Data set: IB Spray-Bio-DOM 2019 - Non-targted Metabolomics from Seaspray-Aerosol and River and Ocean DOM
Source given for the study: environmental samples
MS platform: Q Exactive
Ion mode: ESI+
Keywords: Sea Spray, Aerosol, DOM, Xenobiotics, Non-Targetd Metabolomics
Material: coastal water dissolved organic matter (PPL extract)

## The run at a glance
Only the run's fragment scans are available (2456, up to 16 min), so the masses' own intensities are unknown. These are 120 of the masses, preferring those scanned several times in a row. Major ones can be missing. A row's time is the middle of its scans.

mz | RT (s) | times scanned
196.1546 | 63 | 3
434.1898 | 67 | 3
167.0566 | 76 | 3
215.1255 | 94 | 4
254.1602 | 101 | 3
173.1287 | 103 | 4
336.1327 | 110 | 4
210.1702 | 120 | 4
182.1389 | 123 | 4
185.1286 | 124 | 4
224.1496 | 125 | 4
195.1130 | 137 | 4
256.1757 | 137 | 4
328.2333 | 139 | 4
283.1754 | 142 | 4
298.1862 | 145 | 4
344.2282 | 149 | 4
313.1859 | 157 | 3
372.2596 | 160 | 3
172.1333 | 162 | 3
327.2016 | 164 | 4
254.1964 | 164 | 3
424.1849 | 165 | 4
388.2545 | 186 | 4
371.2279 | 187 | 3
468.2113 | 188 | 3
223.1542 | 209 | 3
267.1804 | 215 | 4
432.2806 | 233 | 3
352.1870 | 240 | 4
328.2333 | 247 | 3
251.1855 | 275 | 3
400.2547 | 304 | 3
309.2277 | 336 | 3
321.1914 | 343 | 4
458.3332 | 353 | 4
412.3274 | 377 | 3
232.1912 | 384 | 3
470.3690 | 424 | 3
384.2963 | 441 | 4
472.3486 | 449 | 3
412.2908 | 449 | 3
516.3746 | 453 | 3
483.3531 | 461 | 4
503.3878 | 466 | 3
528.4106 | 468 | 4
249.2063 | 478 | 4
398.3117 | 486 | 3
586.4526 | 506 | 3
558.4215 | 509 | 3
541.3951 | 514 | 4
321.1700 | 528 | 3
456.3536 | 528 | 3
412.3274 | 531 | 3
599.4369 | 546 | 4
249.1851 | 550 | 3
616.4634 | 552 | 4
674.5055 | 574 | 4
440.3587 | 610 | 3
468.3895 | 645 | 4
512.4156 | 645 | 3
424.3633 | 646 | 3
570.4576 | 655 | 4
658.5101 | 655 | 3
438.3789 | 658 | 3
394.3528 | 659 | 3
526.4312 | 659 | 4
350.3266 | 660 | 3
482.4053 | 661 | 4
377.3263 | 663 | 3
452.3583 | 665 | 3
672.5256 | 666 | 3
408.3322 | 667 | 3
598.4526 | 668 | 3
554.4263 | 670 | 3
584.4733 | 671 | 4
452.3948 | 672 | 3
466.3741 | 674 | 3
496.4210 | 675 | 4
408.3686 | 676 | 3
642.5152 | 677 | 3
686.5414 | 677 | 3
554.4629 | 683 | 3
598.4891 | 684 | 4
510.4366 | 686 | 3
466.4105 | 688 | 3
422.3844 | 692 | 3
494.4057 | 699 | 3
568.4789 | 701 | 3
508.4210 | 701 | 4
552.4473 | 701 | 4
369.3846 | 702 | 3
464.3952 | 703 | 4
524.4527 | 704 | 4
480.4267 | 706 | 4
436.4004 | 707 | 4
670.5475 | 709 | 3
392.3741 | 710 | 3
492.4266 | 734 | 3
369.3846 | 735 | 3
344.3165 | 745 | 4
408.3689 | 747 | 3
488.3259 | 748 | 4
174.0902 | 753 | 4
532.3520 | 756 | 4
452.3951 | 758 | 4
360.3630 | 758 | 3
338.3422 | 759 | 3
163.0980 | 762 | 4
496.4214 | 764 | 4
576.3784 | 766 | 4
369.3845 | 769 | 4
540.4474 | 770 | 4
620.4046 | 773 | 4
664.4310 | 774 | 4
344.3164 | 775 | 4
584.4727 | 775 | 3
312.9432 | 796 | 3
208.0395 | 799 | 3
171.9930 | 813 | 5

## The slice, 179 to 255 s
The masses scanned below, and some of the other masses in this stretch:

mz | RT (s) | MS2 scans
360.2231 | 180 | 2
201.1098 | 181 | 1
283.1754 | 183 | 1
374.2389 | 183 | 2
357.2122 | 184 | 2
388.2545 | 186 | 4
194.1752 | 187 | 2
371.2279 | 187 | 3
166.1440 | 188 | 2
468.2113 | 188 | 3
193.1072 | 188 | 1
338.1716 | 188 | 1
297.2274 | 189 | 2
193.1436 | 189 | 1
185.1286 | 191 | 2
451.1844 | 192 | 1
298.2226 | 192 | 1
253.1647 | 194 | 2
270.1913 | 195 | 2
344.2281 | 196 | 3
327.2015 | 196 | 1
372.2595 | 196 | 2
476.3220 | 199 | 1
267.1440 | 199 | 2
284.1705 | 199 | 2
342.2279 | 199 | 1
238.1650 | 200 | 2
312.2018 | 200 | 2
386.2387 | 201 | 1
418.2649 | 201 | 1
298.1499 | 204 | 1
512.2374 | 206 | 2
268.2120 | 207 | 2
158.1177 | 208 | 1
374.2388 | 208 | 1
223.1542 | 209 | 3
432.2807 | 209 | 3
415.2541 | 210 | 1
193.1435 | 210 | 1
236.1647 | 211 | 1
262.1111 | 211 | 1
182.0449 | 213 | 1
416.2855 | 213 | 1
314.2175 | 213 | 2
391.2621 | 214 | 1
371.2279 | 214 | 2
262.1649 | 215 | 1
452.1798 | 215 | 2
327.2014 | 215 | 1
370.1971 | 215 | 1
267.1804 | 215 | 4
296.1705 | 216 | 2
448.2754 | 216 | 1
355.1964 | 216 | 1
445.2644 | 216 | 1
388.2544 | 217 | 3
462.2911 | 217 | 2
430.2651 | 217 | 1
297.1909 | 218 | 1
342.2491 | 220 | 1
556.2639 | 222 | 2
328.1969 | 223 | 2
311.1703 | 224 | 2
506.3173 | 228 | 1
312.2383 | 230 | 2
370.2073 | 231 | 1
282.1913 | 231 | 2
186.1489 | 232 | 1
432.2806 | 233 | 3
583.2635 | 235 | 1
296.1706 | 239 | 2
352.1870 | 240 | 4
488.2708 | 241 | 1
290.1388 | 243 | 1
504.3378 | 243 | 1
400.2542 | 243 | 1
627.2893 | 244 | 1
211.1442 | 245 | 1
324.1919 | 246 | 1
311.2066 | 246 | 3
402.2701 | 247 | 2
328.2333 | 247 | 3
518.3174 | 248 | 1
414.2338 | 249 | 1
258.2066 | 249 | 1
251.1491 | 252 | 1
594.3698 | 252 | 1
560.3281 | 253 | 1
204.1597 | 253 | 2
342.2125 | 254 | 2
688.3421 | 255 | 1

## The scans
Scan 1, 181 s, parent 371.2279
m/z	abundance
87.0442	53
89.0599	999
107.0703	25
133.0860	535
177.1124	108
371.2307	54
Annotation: Tentatively Octaethylene glycol, OCCOCCOCCOCCOCCOCCOCCOCCO (C16H34O9, [M+H]+). Estimated probability 0.70. Likely class: Organooxygen compounds.
Peak formulas, by exact mass: 371.2307: C16H35O9+ (precursor); 177.1124: C8H17O4+ loss of C8H18O5; 89.0599: C4H9O2+; 87.0442: C4H7O2+
Possible structures for C16H34O9 [M+H]+ (probability): Octaethylene glycol, OCCOCCOCCOCCOCCOCCOCCOCCO: 0.70; other: 0.30

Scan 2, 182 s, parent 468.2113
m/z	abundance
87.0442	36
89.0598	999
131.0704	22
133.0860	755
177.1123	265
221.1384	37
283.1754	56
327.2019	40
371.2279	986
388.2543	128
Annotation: Tentatively O=S(=O)(O)OCCOCCOCCOCCOCCOCCOCCOCCO (C16H34O12S, [M+NH4]+). Estimated probability 0.66. Likely class: Organic sulfuric acids and derivatives.
Peak formulas, by exact mass: 371.2279: C16H35O9+ loss of H3NO3S; 327.2019: C14H31O8+ loss of C2H7NO4S; 283.1754: C12H27O7+ loss of C4H11NO5S; 177.1123: C8H17O4+; 89.0598: C4H9O2+
Possible structures for C16H34O12S [M+NH4]+ (probability): O=S(=O)(O)OCCOCCOCCOCCOCCOCCOCCOCCO: 0.66; other: 0.34

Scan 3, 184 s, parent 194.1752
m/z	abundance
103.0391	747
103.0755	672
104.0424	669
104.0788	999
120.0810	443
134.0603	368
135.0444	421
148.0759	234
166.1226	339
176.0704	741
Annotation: Unassigned.

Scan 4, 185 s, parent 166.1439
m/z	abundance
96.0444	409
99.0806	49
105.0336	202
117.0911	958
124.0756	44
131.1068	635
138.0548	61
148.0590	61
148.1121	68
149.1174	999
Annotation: Ion C7H20NO3+, likely [M+NH4]+ of C7H16O3; structure open. This scan alone may not settle the call. Estimated probability 0.81.
Peak formulas, by exact mass: 149.1174: C7H17O3+ loss of NH3; 131.1068: C7H15O2+ loss of H2O + NH3; 117.0911: C6H13O2+; 99.0806: C6H11O+

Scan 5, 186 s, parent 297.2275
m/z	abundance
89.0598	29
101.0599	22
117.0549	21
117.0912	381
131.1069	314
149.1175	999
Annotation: Comes out with scan 4, and the two masses fit one molecule, C7H16O3, as [M+NH4]+ there and [2M+H]+ here. The ion is then C14H33O6+.
Peak formulas, by exact mass: 149.1175: C7H17O3+ loss of C7H16O3; 131.1069: C7H15O2+; 117.0912: C6H13O2+

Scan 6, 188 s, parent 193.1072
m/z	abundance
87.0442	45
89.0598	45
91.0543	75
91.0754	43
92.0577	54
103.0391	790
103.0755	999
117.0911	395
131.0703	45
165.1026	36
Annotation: Ion C8H17O5+, likely [M+H]+ of C8H16O5; structure open. Estimated probability 0.93.
Peak formulas, by exact mass: 131.0703: C6H11O3+ loss of C2H6O2; 117.0911: C6H13O2+ loss of C2H4O3; 103.0755: C5H11O2+ loss of C3H6O3; 103.0391: C4H7O3+ loss of C4H10O2; 91.0754: C4H11O2+ loss of C4H6O3; 91.0543: C7H7+; 89.0598: C4H9O2+ loss of C4H8O3; 87.0442: C4H7O2+ loss of C4H10O3

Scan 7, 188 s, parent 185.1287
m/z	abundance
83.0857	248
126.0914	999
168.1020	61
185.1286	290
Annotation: Composition C9H17N2O2+; not identified further. Estimated probability 1.00.
Peak formulas, by exact mass: 185.1286: C9H17N2O2+ (precursor); 168.1020: C9H14NO2+ loss of NH3; 126.0914: C7H12NO+ loss of C2H5NO; 83.0857: C6H11+ loss of C3H6N2O2

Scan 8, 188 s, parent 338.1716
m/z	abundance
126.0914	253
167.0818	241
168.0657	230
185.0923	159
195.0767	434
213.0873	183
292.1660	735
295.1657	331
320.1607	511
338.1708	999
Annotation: Composition C16H24N3O5+; not identified further. Estimated probability 0.99.
Peak formulas, by exact mass: 338.1708: C16H24N3O5+ (precursor); 320.1607: C16H22N3O4+ loss of H2O; 295.1657: C15H23N2O4+ loss of HNCO; 292.1660: C15H22N3O3+ loss of CH2O2; 213.0873: C9H13N2O4+ loss of C7H11NO; 195.0767: C9H11N2O3+ loss of C7H13NO2; 185.0923: C8H13N2O3+ loss of C8H11NO2; 168.0657: C8H10NO3+ loss of C8H14N2O2; 167.0818: C8H11N2O2+ loss of C8H13NO3; 126.0914: C7H12NO+

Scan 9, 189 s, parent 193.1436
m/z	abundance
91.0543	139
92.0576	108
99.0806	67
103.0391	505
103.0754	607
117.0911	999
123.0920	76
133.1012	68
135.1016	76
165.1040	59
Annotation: Ion C9H21O4+, likely [M+H]+ of C9H20O4; structure open. Estimated probability 0.98. Likely class: Organooxygen compounds.
Peak formulas, by exact mass: 135.1016: C6H15O3+ loss of C3H6O; 117.0911: C6H13O2+ loss of C3H8O2; 103.0754: C5H11O2+ loss of C4H10O2; 103.0391: C4H7O3+; 99.0806: C6H11O+; 91.0543: C7H7+

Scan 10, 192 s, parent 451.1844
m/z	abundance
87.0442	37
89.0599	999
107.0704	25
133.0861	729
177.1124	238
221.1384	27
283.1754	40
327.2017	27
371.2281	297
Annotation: Appears at about the same time as scan 2, and together they fit one molecule, C16H34O12S, as [M+NH4]+ there and [M+H]+ here. Tentatively O=S(=O)(O)OCCOCCOCCOCCOCCOCCOCCOCCO (C16H34O12S, [M+H]+). Estimated probability 0.52. Likely class: Organic sulfuric acids and derivatives.
Peak formulas, by exact mass: 371.2281: C16H35O9+ loss of SO3; 177.1124: C8H17O4+; 89.0599: C4H9O2+
Possible structures for C16H34O12S [M+H]+ (probability): O=S(=O)(O)OCCOCCOCCOCCOCCOCCOCCOCCO: 0.52; other: 0.48

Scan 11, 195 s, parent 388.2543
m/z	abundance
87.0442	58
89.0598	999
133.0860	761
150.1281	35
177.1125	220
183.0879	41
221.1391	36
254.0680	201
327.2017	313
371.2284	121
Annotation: This mass peaks at the same time as that of scan 1, and together they fit one molecule, C16H34O9, as [M+H]+ there and [M+NH4]+ here. [M+NH4]+ of C16H34O9, probably Octaethylene glycol, OCCOCCOCCOCCOCCOCCOCCOCCO. Estimated probability 0.86. Likely class: Organooxygen compounds.
Peak formulas, by exact mass: 371.2284: C16H35O9+ loss of NH3; 327.2017: C14H31O8+ loss of C2H7NO; 177.1125: C8H17O4+; 89.0598: C4H9O2+; 87.0442: C4H7O2+
Possible structures for C16H34O9 [M+NH4]+ (probability): Octaethylene glycol, OCCOCCOCCOCCOCCOCCOCCOCCO: 0.86; other: 0.14

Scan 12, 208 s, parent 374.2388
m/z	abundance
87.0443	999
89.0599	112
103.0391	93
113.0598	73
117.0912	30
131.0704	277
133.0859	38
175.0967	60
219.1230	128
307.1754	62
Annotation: Ion formula probably C15H36NO9+. Estimated probability 0.66.
Peak formulas, by exact mass: 307.1754: C14H27O7+; 175.0967: C8H15O4+; 131.0704: C6H11O3+; 113.0598: C6H9O2+; 103.0391: C4H7O3+; 89.0599: C4H9O2+; 87.0443: C4H7O2+
Possible structures for C15H32O9 [M+NH4]+ (probability): COC(O)COCCOCCOCCOCCOCCOCCO: 0.41; other: 0.59

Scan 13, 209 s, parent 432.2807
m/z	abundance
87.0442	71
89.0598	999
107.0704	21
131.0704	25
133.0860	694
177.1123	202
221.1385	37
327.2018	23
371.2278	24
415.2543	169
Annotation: [M+NH4]+ of C18H38O10, probably Nonaethylene glycol, OCCOCCOCCOCCOCCOCCOCCOCCOCCO. Estimated probability 0.72. Likely class: Organooxygen compounds.
Peak formulas, by exact mass: 415.2543: C18H39O10+ loss of NH3; 177.1123: C8H17O4+; 89.0598: C4H9O2+; 87.0442: C4H7O2+
Possible structures for C18H38O10 [M+NH4]+ (probability): Nonaethylene glycol, OCCOCCOCCOCCOCCOCCOCCOCCOCCO: 0.72; other: 0.28

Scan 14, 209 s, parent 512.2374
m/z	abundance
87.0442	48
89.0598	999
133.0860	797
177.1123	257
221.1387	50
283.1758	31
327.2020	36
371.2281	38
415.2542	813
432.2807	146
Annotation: [M+NH4]+ of C18H38O13S, probably O=S(=O)(O)OCCOCCOCCOCCOCCOCCOCCOCCOCCO. Estimated probability 0.72. Likely class: Organic sulfuric acids and derivatives.
Peak formulas, by exact mass: 415.2542: C18H39O10+ loss of H3NO3S; 221.1387: C10H21O5+; 177.1123: C8H17O4+; 89.0598: C4H9O2+; 87.0442: C4H7O2+
Possible structures for C18H38O13S [M+NH4]+ (probability): O=S(=O)(O)OCCOCCOCCOCCOCCOCCOCCOCCOCCO: 0.72; other: 0.28

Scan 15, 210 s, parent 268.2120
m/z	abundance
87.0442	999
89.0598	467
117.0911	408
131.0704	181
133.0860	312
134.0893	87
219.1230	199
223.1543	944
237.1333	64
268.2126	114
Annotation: Ion C12H30NO5+, likely [M+NH4]+ of C12H26O5; structure open. Estimated probability 0.84.
Peak formulas, by exact mass: 268.2126: C12H30NO5+ (precursor); 223.1543: C10H23O5+ loss of C2H7N; 131.0704: C6H11O3+; 117.0911: C6H13O2+; 89.0598: C4H9O2+; 87.0442: C4H7O2+

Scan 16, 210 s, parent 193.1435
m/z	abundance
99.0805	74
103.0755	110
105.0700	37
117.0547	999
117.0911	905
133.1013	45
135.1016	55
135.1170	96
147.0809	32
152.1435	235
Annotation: Ion formula probably C9H21O4+. Much of the strong signal is not assigned to this ion.

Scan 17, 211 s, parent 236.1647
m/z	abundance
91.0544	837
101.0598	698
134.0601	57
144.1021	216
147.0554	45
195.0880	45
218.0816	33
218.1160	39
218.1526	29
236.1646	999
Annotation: Composition C14H22NO2+; not identified further. Estimated probability 0.99.
Peak formulas, by exact mass: 236.1646: C14H22NO2+ (precursor); 144.1021: C7H14NO2+ loss of C7H8; 134.0601: C8H8NO+ loss of C6H14O; 101.0598: C5H9O2+ loss of C9H13N; 91.0544: C7H7+ loss of C7H15NO2
Possible structures (probability): benzyl-(4-methoxy-4-oxobutyl)-dimethylazanium, COC(=O)CCC[N+](C)(C)Cc1ccccc1 as [M]+: 0.24; 5-(1-phenylpropan-2-ylamino)pentanoic acid, CC(Cc1ccccc1)NCCCCC(=O)O as [M+H]+: 0.05; other: 0.71

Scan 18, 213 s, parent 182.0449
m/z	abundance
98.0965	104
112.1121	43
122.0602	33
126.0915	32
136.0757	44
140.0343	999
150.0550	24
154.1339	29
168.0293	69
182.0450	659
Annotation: Tentatively COC(=O)c1cccc(C(=O)O)n1 (C8H7NO4, [M+H]+). Estimated probability 0.70. Likely class: Pyridines and derivatives.
Peak formulas, by exact mass: 182.0450: C8H8NO4+ (precursor); 168.0293: C7H6NO4+ loss of CH2; 140.0343: C6H6NO3+ loss of C2H2O
Possible structures for C8H7NO4 [M+H]+ (probability): COC(=O)c1cccc(C(=O)O)n1: 0.70; other: 0.30

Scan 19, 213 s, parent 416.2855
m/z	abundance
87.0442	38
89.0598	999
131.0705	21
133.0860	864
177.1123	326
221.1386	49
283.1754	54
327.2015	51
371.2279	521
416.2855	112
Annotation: Ion C18H42NO9+, likely [M+NH4]+ of C18H38O9; structure open. Estimated probability 0.84. Likely class: Organooxygen compounds.
Peak formulas, by exact mass: 416.2855: C18H42NO9+ (precursor); 371.2279: C16H35O9+ loss of C2H7N; 327.2015: C14H31O8+ loss of C4H11NO; 283.1754: C12H27O7+ loss of C6H15NO2; 221.1386: C10H21O5+; 177.1123: C8H17O4+; 89.0598: C4H9O2+
Possible structures for C18H38O9 [M+NH4]+ (probability): 3,6,9,12,15,18,21,24-octaoxahexacosan-1-ol, CCOCCOCCOCCOCCOCCOCCOCCOCCO: 0.41; other: 0.59

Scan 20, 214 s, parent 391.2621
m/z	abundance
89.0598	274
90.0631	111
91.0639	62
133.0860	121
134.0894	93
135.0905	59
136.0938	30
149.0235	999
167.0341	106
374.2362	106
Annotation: Neutral losses: NH3 to 374.2362. Tentative formulas, best first: C19H39N2O4S+, score 0.75. The first would be C19H38N2O4S as [M+H]+. Under C19H39N2O4S+: assigned product ions: 374.2362 C19H36NO4S+, 167.0341 C8H7O4+, 149.0235 C8H5O3+.

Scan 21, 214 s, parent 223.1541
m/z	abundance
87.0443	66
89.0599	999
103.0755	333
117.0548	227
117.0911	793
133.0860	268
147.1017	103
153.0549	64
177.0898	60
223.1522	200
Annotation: Tentatively 3,6,9,12-Tetraoxatetradecan-1-ol, CCOCCOCCOCCOCCO (C10H22O5, [M+H]+). Estimated probability 0.54. Likely class: Organooxygen compounds.
Peak formulas, by exact mass: 223.1522: C10H23O5+ (precursor); 147.1017: C7H15O3+ loss of C3H8O2; 117.0911: C6H13O2+ loss of C4H10O3; 117.0548: C5H9O3+; 103.0755: C5H11O2+ loss of C5H12O3; 89.0599: C4H9O2+ loss of C6H14O3; 87.0443: C4H7O2+
Possible structures for C10H22O5 [M+H]+ (probability): 3,6,9,12-Tetraoxatetradecan-1-ol, CCOCCOCCOCCOCCO: 0.54; other: 0.46

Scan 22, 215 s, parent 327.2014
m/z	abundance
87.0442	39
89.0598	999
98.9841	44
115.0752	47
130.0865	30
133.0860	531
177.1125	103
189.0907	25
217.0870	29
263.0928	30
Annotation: Tentatively heptaethylene glycol, OCCOCCOCCOCCOCCOCCOCCO or a related isomer (C14H30O8, [M+H]+). Estimated probability 0.69.
Peak formulas, by exact mass: 177.1125: C8H17O4+ loss of C6H14O4; 115.0752: C6H11O2+; 89.0598: C4H9O2+
Possible structures for C14H30O8 [M+H]+ (probability): heptaethylene glycol, OCCOCCOCCOCCOCCOCCOCCO: 0.14; other: 0.86

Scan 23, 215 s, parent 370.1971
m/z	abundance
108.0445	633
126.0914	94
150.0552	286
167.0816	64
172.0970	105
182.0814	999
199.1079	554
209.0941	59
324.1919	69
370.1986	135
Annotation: Ion formula probably C17H28N3O6+. Estimated probability 0.80.
Peak formulas, by exact mass: 370.1986: C17H28N3O6+ (precursor); 324.1919: C16H26N3O4+ loss of CH2O2; 199.1079: C9H15N2O3+ loss of C8H13NO3; 182.0814: C9H12NO3+ loss of C8H16N2O3; 172.0970: C8H14NO3+ loss of C9H14N2O3; 167.0816: C8H11N2O2+; 150.0552: C8H8NO2+; 126.0914: C7H12NO+; 108.0445: C6H6NO+

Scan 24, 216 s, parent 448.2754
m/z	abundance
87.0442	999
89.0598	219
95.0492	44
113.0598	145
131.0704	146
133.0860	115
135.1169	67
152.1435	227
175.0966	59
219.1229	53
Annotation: Ion formula probably C18H42NO11+. Estimated probability 0.66.
Peak formulas, by exact mass: 219.1229: C10H19O5+; 175.0966: C8H15O4+; 152.1435: C10H18N+; 135.1169: C10H15+; 131.0704: C6H11O3+; 113.0598: C6H9O2+; 95.0492: C6H7O+; 89.0598: C4H9O2+; 87.0442: C4H7O2+

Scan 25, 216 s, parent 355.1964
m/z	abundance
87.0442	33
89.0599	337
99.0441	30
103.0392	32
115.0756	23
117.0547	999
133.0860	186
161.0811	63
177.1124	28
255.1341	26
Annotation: Tentatively COC(=O)COCCOCCOCCOCCOCCOCCO (C15H30O9, [M+H]+). Estimated probability 0.61. Likely class: Carboxylic acids and derivatives.
Peak formulas, by exact mass: 161.0811: C7H13O4+ loss of C8H18O5; 117.0547: C5H9O3+; 89.0599: C4H9O2+
Possible structures for C15H30O9 [M+H]+ (probability): COC(=O)COCCOCCOCCOCCOCCOCCO: 0.61; other: 0.39

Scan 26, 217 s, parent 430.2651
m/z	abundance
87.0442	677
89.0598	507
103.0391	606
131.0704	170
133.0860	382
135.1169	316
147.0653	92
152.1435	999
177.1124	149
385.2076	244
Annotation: Ion formula probably C18H40NO10+. Estimated probability 0.70.
Peak formulas, by exact mass: 385.2076: C16H33O10+ loss of C2H7N; 177.1124: C8H17O4+; 152.1435: C10H18N+; 147.0653: C6H11O4+; 135.1169: C10H15+; 131.0704: C6H11O3+; 103.0391: C4H7O3+; 89.0598: C4H9O2+; 87.0442: C4H7O2+

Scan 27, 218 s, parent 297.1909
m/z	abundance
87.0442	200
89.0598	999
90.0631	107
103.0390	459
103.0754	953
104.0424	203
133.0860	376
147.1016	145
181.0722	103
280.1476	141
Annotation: Tentatively hexaethylene glycol monomethyl ether, COCCOCCOCCOCCOCCOCCO (C13H28O7, [M+H]+). Estimated probability 0.53. Likely class: Organooxygen compounds.
Peak formulas, by exact mass: 147.1016: C7H15O3+ loss of C6H14O4; 103.0754: C5H11O2+ loss of C8H18O5; 103.0390: C4H7O3+; 89.0598: C4H9O2+; 87.0442: C4H7O2+
Possible structures for C13H28O7 [M+H]+ (probability): hexaethylene glycol monomethyl ether, COCCOCCOCCOCCOCCOCCO: 0.53; other: 0.47

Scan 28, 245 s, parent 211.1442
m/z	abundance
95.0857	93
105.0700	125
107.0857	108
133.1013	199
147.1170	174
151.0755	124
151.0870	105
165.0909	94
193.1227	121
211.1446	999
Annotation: Ion formula probably C11H19N2O2+. Estimated probability 0.89.
Peak formulas, by exact mass: 211.1446: C11H19N2O2+ (precursor); 165.0909: C10H13O2+ loss of CH6N2; 151.0870: C8H11N2O+ loss of C3H8O; 151.0755: C9H11O2+ loss of C2H8N2; 107.0857: C8H11+ loss of C3H8N2O2; 105.0700: C8H9+ loss of C3H10N2O2; 95.0857: C7H11+ loss of C4H8N2O2

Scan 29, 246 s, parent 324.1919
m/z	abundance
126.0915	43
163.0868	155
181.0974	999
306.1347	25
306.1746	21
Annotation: C16H26N3O4+ fits the precursor's mass; [M+H]+ of C16H25N3O4. Structure not assigned.
Peak formulas, by exact mass: 181.0974: C9H13N2O2+ loss of C7H13NO2; 163.0868: C9H11N2O+ loss of C7H15NO3; 126.0915: C7H12NO+ loss of C9H14N2O3

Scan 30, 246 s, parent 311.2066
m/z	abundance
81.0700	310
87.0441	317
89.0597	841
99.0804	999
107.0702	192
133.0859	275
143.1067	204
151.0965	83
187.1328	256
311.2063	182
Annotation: Ion C14H31O7+, likely [M+H]+ of C14H30O7; structure open. Estimated probability 0.96.
Peak formulas, by exact mass: 311.2063: C14H31O7+ (precursor); 151.0965: C6H15O4+ loss of C8H16O3; 143.1067: C8H15O2+; 107.0702: C4H11O3+; 99.0804: C6H11O+; 89.0597: C4H9O2+; 87.0441: C4H7O2+; 81.0700: C6H9+

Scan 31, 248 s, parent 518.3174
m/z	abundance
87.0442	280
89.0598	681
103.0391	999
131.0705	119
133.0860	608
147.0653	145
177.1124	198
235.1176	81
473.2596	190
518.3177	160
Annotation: Ion C22H48NO12+, likely [M+NH4]+ of C22H44O12; structure open. Estimated probability 0.94. Likely class: Carboxylic acids and derivatives.
Peak formulas, by exact mass: 518.3177: C22H48NO12+ (precursor); 473.2596: C20H41O12+ loss of C2H7N; 235.1176: C10H19O6+; 177.1124: C8H17O4+; 147.0653: C6H11O4+; 131.0705: C6H11O3+; 103.0391: C4H7O3+; 89.0598: C4H9O2+; 87.0442: C4H7O2+
Possible structures for C22H44O12 [M+NH4]+ (probability): CCOC(=O)COCCOCCOCCOCCOCCOCCOCCOCCOCCO (in silico): 0.20; COC(=O)CCOCCOCCOCCOCCOCCOCCOCCOCCOCCO: 0.03; other: 0.77

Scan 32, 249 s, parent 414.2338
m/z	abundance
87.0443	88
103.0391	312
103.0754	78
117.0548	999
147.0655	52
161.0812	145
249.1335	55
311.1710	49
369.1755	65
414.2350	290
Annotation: Ion C17H36NO10+, likely [M+NH4]+ of C17H32O10; structure open. Estimated probability 0.95. Likely class: Carboxylic acids and derivatives.
Peak formulas, by exact mass: 414.2350: C17H36NO10+ (precursor); 369.1755: C15H29O10+ loss of C2H7N; 311.1710: C13H27O8+ loss of C4H9NO2; 249.1335: C11H21O6+ loss of C6H15NO4; 161.0812: C7H13O4+; 147.0655: C6H11O4+; 117.0548: C5H9O3+; 103.0754: C5H11O2+; 103.0391: C4H7O3+; 87.0443: C4H7O2+
Possible structures for C17H32O10 [M+NH4]+ (probability): COC(=O)CCOCCOCCOCCOCCOCCOCC(=O)OC: 0.19; COC(=O)CCOCCOCCOCCOCCOCCOCCC(=O)O: 0.09; CCOC(=O)COCCOCCOCCOCCOCCOCC(=O)OC (in silico): 0.08; other: 0.64

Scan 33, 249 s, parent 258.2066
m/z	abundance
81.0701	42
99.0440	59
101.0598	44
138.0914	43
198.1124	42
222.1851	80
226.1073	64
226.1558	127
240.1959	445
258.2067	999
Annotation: Ion C14H28NO3+, likely [M+H]+ of C14H27NO3; structure open. Estimated probability 0.77.
Peak formulas, by exact mass: 258.2067: C14H28NO3+ (precursor); 240.1959: C14H26NO2+ loss of H2O; 222.1851: C14H24NO+ loss of 2 H2O; 138.0914: C8H12NO+; 101.0598: C5H9O2+ loss of C9H19NO; 99.0440: C5H7O2+ loss of C9H21NO; 81.0701: C6H9+ loss of C8H19NO3

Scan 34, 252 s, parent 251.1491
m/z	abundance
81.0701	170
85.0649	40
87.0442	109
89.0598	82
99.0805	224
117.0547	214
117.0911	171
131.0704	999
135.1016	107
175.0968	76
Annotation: Ion C11H23O6+, likely [M+H]+ of C11H22O6; structure open. Estimated probability 0.97.
Peak formulas, by exact mass: 175.0968: C8H15O4+ loss of C3H8O2; 135.1016: C6H15O3+ loss of C5H8O3; 131.0704: C6H11O3+ loss of C5H12O3; 117.0911: C6H13O2+ loss of C5H10O4; 117.0547: C5H9O3+ loss of C6H14O3; 99.0805: C6H11O+ loss of C5H12O5; 89.0598: C4H9O2+ loss of C7H14O4; 87.0442: C4H7O2+ loss of C7H16O4; 85.0649: C5H9O+ loss of C6H14O5; 81.0701: C6H9+

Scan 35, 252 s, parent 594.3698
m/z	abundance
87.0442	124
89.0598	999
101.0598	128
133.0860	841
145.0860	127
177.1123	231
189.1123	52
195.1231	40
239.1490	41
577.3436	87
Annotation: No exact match. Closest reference: dodecaethylene glycol, OCCOCCOCCOCCOCCOCCOCCOCCOCCOCCOCCOCCO ([M+NH4]+ 564.3590), shifted by +30.0106 (+CH2O). (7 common, 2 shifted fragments) Likely C25H52O14, observed as [M+NH4]+. The scaffold is a hypothesis.
Peak formulas, by exact mass: 577.3436: C25H53O14+ loss of NH3; 177.1123: C8H17O4+; 89.0598: C4H9O2+; 87.0442: C4H7O2+

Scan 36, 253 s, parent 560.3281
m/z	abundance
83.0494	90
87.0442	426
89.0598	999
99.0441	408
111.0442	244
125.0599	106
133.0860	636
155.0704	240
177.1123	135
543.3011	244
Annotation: Ion C24H50NO13+, likely [M+NH4]+ of C24H46O13; structure open. Estimated probability 0.97.
Peak formulas, by exact mass: 543.3011: C24H47O13+ loss of NH3; 177.1123: C8H17O4+; 155.0704: C8H11O3+; 125.0599: C7H9O2+; 111.0442: C6H7O2+; 99.0441: C5H7O2+; 89.0598: C4H9O2+; 87.0442: C4H7O2+; 83.0494: C5H7O+

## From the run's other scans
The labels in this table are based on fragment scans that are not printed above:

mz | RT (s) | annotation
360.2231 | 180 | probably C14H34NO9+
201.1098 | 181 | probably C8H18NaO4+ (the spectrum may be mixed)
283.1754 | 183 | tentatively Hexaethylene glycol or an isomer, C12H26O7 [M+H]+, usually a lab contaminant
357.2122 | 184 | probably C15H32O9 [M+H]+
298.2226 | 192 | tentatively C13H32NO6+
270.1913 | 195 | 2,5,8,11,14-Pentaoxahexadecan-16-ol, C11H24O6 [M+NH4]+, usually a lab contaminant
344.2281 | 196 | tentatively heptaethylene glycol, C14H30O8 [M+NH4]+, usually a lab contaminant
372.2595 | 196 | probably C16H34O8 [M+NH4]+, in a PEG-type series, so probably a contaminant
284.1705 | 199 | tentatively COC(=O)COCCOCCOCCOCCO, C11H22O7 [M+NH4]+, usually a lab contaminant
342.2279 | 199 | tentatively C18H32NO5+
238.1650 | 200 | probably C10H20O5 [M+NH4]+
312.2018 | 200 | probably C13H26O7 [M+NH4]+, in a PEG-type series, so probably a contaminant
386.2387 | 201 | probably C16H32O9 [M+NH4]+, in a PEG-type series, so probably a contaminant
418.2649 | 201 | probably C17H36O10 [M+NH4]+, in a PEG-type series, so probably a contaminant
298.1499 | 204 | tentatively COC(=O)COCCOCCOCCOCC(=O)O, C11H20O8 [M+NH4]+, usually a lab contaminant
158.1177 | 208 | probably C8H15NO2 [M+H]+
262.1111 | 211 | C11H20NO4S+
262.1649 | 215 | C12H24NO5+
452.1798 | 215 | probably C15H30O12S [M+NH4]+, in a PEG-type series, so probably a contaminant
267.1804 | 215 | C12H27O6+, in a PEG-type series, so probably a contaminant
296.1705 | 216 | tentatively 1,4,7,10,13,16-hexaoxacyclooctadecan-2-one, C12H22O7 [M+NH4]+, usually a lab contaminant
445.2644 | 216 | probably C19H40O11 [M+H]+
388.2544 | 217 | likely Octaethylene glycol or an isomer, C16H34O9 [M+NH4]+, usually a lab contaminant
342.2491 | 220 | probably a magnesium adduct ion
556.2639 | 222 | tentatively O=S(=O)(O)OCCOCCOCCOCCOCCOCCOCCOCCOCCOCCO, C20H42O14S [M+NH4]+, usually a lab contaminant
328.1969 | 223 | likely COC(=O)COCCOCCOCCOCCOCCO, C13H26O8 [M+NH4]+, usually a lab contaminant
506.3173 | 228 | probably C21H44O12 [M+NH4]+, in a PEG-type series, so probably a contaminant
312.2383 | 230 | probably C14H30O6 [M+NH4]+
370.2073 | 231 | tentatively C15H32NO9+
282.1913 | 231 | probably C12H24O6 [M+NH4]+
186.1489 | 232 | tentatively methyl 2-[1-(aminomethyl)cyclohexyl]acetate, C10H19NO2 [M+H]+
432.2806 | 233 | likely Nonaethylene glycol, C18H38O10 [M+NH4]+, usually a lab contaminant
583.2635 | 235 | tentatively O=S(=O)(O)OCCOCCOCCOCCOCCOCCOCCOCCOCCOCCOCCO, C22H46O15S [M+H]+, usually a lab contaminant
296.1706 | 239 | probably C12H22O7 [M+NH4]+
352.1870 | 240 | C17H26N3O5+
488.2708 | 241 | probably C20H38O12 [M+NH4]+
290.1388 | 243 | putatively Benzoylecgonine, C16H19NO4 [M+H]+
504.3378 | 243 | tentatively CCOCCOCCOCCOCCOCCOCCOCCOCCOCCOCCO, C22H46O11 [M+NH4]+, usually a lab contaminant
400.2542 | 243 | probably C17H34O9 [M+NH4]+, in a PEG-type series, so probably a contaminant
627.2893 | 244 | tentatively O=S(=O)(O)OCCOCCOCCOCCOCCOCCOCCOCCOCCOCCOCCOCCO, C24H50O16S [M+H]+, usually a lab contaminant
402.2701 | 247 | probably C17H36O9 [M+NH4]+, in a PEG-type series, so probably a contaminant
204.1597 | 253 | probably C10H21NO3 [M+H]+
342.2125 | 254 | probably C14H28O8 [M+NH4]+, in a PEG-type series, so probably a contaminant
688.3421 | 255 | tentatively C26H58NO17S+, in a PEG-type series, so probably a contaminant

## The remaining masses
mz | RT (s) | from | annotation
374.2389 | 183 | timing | probably [M+NH4]+ of the molecule that gives 357.2122 (C15H32O9)
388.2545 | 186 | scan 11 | likely Octaethylene glycol, C16H34O9 [M+NH4]+, usually a lab contaminant
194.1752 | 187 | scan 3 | no label
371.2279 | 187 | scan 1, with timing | probably [M+H]+ of the molecule that gives 388.2545 (likely Octaethylene glycol), usually a lab contaminant
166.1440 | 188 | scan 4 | probably C7H16O3 [M+NH4]+
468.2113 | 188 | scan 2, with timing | probably [M+NH4]+ of the molecule that gives 451.1844 (tentatively O=S(=O)(O)OCCOCCOCCOCCOCCOCCOCCOCCO), usually a lab contaminant
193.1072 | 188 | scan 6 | probably C8H16O5 [M+H]+
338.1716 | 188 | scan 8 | C16H24N3O5+
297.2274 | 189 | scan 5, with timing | probably [2M+H]+ of the molecule that gives 166.1440 (C7H16O3)
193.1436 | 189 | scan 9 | probably C9H20O4 [M+H]+
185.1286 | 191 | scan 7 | C9H17N2O2+
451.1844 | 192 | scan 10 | tentatively O=S(=O)(O)OCCOCCOCCOCCOCCOCCOCCOCCO, C16H34O12S [M+H]+, usually a lab contaminant
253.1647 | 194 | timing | probably [M+H]+ of the molecule that gives 270.1913 (2,5,8,11,14-Pentaoxahexadecan-16-ol), usually a lab contaminant
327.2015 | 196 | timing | probably [M+H]+ of the molecule that gives 344.2281 (tentatively heptaethylene glycol), usually a lab contaminant
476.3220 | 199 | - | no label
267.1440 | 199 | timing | probably [M+H]+ of the molecule that gives 284.1705 (tentatively COC(=O)COCCOCCOCCOCCO), usually a lab contaminant
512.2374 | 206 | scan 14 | likely O=S(=O)(O)OCCOCCOCCOCCOCCOCCOCCOCCOCCO, C18H38O13S [M+NH4]+, usually a lab contaminant
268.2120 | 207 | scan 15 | probably C12H26O5 [M+NH4]+
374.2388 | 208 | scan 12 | tentatively C15H36NO9+, in a PEG-type series, so probably a contaminant
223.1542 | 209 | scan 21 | tentatively 3,6,9,12-Tetraoxatetradecan-1-ol, C10H22O5 [M+H]+, usually a lab contaminant
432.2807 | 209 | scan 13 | likely Nonaethylene glycol, C18H38O10 [M+NH4]+, usually a lab contaminant
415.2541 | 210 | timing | probably [M+H]+ of the molecule that gives 432.2807 (likely Nonaethylene glycol), usually a lab contaminant
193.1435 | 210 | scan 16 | tentatively C9H21O4+ (the spectrum may be mixed)
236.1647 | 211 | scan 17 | C14H22NO2+
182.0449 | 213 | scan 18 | tentatively COC(=O)c1cccc(C(=O)O)n1, C8H7NO4 [M+H]+
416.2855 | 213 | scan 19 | probably C18H38O9 [M+NH4]+, in a PEG-type series, so probably a contaminant
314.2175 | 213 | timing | probably [M+NH4]+ of the molecule that gives 297.1909 (tentatively hexaethylene glycol monomethyl ether), usually a lab contaminant
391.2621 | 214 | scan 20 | no label
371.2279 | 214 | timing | probably [M+H]+ of the molecule that gives 388.2544 (likely Octaethylene glycol or an isomer), usually a lab contaminant
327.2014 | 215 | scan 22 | tentatively heptaethylene glycol or an isomer, C14H30O8 [M+H]+, usually a lab contaminant
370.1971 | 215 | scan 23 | tentatively C17H28N3O6+
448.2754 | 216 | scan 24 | tentatively C18H42NO11+
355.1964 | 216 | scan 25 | tentatively COC(=O)COCCOCCOCCOCCOCCOCCO, C15H30O9 [M+H]+, usually a lab contaminant
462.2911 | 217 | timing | probably [M+NH4]+ of the molecule that gives 445.2644 (C19H40O11)
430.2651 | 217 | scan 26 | tentatively C18H40NO10+, in a PEG-type series, so probably a contaminant
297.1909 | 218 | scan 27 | tentatively hexaethylene glycol monomethyl ether, C13H28O7 [M+H]+, usually a lab contaminant
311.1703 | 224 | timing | probably [M+H]+ of the molecule that gives 328.1969 (likely COC(=O)COCCOCCOCCOCCOCCO), usually a lab contaminant
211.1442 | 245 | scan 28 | tentatively C11H19N2O2+
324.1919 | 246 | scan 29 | probably C16H25N3O4 [M+H]+
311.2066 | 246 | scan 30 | probably C14H30O7 [M+H]+, in a PEG-type series, so probably a contaminant
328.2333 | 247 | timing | probably [M+NH4]+ of the molecule that gives 311.2066 (C14H30O7), in a PEG-type series, so probably a contaminant
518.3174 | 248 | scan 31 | probably C22H44O12 [M+NH4]+, in a PEG-type series, so probably a contaminant
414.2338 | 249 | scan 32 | probably C17H32O10 [M+NH4]+
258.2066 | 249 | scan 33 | probably C14H27NO3 [M+H]+
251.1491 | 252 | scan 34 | probably C11H22O6 [M+H]+
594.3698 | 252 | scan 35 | probably C25H52O14 [M+NH4]+, in a PEG-type series, so probably a contaminant
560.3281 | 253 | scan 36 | probably C24H46O13 [M+NH4]+

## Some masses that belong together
- At 184 s, 2 masses probably come from one molecule, C15H32O9: 357.2122 [M+H]+ and 374.2389 [M+NH4]+.
- At 186 s, 2 masses probably come from one molecule, likely Octaethylene glycol (C16H34O9), usually a lab contaminant: 388.2545 [M+NH4]+ and 371.2279 [M+H]+.
- At 188 s, 2 masses probably come from one molecule, C7H16O3: 166.1440 [M+NH4]+ and 297.2274 [2M+H]+.
- At 192 s, 2 masses probably come from one molecule, tentatively O=S(=O)(O)OCCOCCOCCOCCOCCOCCOCCOCCO (C16H34O12S), usually a lab contaminant: 451.1844 [M+H]+ and 468.2113 [M+NH4]+.
- At 195 s, 2 masses probably come from one molecule, 2,5,8,11,14-Pentaoxahexadecan-16-ol (C11H24O6), usually a lab contaminant: 270.1913 [M+NH4]+ and 253.1647 [M+H]+.
- At 196 s, 2 masses probably come from one molecule, tentatively heptaethylene glycol (C14H30O8), usually a lab contaminant: 344.2281 [M+NH4]+ and 327.2015 [M+H]+.
- At 199 s, 2 masses probably come from one molecule, tentatively COC(=O)COCCOCCOCCOCCO (C11H22O7), usually a lab contaminant: 284.1705 [M+NH4]+ and 267.1440 [M+H]+.
- At 209 s, 2 masses probably come from one molecule, likely Nonaethylene glycol (C18H38O10), usually a lab contaminant: 432.2807 [M+NH4]+ and 415.2541 [M+H]+.
- At 216 s, 2 masses probably come from one molecule, C19H40O11: 445.2644 [M+H]+ and 462.2911 [M+NH4]+.
- At 217 s, 2 masses probably come from one molecule, likely Octaethylene glycol or an isomer (C16H34O9), usually a lab contaminant: 388.2544 [M+NH4]+ and 371.2279 [M+H]+.
- At 218 s, 2 masses probably come from one molecule, tentatively hexaethylene glycol monomethyl ether (C13H28O7), usually a lab contaminant: 297.1909 [M+H]+ and 314.2175 [M+NH4]+.
- At 223 s, 2 masses probably come from one molecule, likely COC(=O)COCCOCCOCCOCCOCCO (C13H26O8), usually a lab contaminant: 328.1969 [M+NH4]+ and 311.1703 [M+H]+.
- At 246 s, 2 masses probably come from one molecule, C14H30O7, in a PEG-type series, so probably a contaminant: 311.2066 [M+H]+ and 328.2333 [M+NH4]+.